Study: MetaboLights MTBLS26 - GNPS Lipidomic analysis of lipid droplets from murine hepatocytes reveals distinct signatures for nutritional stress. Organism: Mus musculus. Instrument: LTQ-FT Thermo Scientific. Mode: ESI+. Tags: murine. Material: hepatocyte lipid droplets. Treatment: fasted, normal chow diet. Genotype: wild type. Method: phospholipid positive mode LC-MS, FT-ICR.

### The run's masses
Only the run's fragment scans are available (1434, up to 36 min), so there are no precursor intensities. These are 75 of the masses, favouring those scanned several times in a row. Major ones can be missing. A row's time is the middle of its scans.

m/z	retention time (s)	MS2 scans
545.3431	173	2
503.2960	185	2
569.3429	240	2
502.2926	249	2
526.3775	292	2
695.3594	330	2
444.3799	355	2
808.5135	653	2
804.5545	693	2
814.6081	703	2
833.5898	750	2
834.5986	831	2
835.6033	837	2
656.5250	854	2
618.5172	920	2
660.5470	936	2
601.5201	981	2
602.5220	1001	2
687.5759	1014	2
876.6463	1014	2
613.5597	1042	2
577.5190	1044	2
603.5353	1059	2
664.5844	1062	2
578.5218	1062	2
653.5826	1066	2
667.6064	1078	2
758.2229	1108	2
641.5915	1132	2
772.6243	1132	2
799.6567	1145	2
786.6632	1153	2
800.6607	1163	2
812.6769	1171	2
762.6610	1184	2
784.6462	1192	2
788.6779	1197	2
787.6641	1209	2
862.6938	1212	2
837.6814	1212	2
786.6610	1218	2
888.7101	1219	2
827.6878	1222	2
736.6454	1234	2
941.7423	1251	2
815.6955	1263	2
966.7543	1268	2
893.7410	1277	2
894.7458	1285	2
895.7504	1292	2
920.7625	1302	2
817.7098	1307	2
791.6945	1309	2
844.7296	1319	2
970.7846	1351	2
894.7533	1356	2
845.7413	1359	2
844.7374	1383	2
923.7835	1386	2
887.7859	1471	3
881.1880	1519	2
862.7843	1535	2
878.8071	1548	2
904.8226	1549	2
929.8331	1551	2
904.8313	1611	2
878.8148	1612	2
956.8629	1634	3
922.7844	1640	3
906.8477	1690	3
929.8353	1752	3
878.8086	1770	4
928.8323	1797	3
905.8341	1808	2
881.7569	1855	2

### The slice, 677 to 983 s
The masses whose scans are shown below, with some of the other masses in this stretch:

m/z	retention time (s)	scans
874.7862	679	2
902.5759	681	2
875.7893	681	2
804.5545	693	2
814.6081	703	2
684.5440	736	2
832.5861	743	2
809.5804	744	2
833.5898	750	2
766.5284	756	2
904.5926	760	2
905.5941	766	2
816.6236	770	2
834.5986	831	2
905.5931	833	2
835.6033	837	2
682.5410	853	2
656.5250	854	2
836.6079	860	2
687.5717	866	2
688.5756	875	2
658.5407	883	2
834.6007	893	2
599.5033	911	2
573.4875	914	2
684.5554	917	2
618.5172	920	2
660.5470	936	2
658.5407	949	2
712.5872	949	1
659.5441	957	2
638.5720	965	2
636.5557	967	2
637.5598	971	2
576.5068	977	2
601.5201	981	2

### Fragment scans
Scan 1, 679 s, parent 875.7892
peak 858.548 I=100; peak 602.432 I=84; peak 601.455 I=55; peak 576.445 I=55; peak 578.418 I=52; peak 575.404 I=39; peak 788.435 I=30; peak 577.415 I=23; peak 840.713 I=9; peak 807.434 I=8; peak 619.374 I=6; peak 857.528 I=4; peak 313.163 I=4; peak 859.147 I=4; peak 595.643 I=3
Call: Best ion formula, uncertain: C55H104NO6+. The selected precursor is its M+1 isotope peak.

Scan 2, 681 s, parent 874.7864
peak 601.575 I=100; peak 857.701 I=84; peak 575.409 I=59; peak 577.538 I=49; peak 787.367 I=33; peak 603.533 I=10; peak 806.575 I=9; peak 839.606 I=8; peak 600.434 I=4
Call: Best ion formula, uncertain: C55H104NO6+. Much of the strong signal is not assigned to this ion.

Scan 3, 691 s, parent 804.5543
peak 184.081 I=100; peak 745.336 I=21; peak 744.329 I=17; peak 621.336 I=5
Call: Best ion formula, uncertain: C46H79NO8P+. A better scan would help confirm this.

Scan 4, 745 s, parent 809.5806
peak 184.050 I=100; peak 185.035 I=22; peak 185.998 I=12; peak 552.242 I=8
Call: Best ion formula, uncertain: C45H82N2O8P+. A better scan would help confirm this.

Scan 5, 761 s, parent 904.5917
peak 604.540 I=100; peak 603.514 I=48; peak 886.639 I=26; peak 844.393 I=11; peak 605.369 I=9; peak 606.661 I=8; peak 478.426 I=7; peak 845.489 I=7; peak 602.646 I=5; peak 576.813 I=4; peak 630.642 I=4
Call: Best ion formula, uncertain: C47H87NO13P+.
Peaks: 478.426 C30H56NO3+; 604.540 C35H75NO4P+; 605.369 C27H58O12P+; 606.661 C41H84NO+

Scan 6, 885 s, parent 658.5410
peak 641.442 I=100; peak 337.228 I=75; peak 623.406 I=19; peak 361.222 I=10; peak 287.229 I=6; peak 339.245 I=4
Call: Best ion formula, uncertain: C39H73NNaO5+. This ion alone may not settle the call. Much of the strong signal is not assigned to this ion.

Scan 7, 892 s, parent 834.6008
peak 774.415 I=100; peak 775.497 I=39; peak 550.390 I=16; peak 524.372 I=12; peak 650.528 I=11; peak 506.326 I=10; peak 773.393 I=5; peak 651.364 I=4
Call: Best ion formula, uncertain: C46H86NNaO8P+. This ion alone may not settle the call. Much of the strong signal is not assigned to this ion.

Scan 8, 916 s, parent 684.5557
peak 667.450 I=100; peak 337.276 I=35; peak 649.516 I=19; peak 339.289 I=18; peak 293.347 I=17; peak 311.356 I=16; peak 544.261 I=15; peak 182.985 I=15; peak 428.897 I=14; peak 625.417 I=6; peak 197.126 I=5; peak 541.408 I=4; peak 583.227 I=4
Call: Best ion formula, uncertain: C43H74NO5+. Much of the strong signal is not assigned to this ion.

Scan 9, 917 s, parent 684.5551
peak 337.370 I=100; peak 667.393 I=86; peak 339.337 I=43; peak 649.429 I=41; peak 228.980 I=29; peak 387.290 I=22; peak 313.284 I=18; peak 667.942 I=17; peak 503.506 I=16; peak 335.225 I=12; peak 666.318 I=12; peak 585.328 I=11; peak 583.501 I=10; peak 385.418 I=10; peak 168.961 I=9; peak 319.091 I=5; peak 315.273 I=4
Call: Best ion formula, uncertain: C43H74NO5+. A better scan would help confirm this. Much of the strong signal is not assigned to this ion.

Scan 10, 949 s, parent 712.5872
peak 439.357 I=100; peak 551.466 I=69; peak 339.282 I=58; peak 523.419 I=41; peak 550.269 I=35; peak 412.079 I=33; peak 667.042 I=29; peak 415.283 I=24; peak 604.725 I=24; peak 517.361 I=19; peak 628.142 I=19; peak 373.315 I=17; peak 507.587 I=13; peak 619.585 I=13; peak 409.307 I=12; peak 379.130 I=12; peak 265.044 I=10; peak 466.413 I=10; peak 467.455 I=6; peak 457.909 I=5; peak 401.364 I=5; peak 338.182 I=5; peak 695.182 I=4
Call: Best ion formula, uncertain: C45H78NO5+.
Peaks: 401.364 C24H49O4+; 409.307 C28H41O2+; 415.283 C26H39O4+; 439.357 C30H47O2+; 523.419 C35H55O3+; 551.466 C34H63O5+; 619.585 C44H75O+ (CH3NO4 lost)

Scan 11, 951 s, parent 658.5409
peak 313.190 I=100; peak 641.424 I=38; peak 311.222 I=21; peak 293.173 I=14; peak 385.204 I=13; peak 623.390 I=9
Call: Best ion formula, uncertain: C39H73NNaO5+. This ion alone may not settle the call.
Peaks: 311.222 C18H31O4+

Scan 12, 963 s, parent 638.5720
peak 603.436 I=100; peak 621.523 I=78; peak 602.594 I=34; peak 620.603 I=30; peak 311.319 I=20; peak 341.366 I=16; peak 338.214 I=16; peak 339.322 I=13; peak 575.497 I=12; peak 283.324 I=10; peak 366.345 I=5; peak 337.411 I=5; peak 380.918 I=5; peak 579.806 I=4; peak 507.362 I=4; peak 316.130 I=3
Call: Best ion formula, uncertain: C39H76NO5+. Much of the strong signal is not assigned to this ion.

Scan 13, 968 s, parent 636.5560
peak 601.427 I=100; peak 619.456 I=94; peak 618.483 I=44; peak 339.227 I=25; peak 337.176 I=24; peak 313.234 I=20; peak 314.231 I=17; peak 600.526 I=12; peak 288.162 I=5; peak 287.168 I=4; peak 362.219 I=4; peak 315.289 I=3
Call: Best ion formula, uncertain: C39H74NO5+. A better scan would help confirm this. Much of the strong signal is not assigned to this ion.

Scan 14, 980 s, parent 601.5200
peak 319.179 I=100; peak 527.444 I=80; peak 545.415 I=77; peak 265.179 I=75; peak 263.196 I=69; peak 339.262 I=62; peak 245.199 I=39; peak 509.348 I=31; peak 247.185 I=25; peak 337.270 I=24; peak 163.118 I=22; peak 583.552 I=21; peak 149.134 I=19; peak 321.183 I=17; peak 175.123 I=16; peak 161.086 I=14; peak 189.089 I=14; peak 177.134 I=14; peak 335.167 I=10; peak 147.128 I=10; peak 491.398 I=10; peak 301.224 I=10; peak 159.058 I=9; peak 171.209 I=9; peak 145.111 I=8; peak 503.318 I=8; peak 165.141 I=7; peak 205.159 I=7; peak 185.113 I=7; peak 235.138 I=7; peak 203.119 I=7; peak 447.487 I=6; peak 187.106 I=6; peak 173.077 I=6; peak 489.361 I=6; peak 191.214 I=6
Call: Best ion formula, uncertain: C39H69O4+. Much of the strong signal is not assigned to this ion.

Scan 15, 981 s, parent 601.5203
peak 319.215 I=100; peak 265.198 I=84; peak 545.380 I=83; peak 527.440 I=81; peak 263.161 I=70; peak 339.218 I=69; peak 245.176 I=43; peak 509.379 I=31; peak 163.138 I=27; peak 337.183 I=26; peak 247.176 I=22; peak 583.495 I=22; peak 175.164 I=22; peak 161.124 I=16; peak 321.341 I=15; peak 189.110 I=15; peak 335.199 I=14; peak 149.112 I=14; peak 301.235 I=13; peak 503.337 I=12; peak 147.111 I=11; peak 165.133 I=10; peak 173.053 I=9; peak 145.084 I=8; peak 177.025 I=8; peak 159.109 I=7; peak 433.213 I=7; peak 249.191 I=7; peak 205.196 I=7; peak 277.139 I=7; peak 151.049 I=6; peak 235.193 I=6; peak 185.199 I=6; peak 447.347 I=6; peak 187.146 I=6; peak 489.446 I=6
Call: Best ion formula, uncertain: C39H69O4+. Much of the strong signal is not assigned to this ion.

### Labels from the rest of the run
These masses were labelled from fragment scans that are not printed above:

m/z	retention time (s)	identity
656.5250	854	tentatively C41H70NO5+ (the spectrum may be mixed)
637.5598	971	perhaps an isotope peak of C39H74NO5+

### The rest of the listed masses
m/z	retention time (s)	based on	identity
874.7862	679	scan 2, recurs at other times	tentatively C55H104NO6+ (the spectrum may be mixed) (perhaps background, or a peak's tail)
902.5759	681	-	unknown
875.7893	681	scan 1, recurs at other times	perhaps an isotope peak of C55H104NO6+ (perhaps background, or a peak's tail)
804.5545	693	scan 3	tentatively C46H79NO8P+
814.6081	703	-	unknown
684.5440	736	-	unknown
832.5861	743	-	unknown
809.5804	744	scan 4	tentatively C45H82N2O8P+
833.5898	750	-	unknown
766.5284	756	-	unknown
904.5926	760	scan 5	tentatively C47H87NO13P+
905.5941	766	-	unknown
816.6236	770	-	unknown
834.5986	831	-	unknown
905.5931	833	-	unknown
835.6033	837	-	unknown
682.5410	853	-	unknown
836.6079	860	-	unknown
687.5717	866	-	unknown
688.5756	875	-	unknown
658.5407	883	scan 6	tentatively C39H73NNaO5+ (the spectrum may be mixed)
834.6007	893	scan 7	tentatively C46H86NNaO8P+ (the spectrum may be mixed)
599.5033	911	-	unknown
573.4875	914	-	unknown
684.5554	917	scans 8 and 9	tentatively C43H74NO5+ (the spectrum may be mixed)
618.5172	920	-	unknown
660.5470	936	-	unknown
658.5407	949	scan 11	tentatively C39H73NNaO5+
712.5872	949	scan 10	tentatively C45H78NO5+
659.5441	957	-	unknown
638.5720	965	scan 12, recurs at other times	tentatively C39H76NO5+ (the spectrum may be mixed) (perhaps background, or a peak's tail)
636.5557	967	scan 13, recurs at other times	tentatively C39H74NO5+ (the spectrum may be mixed) (perhaps background, or a peak's tail)
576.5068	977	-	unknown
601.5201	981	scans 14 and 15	tentatively C39H69O4+ (the spectrum may be mixed)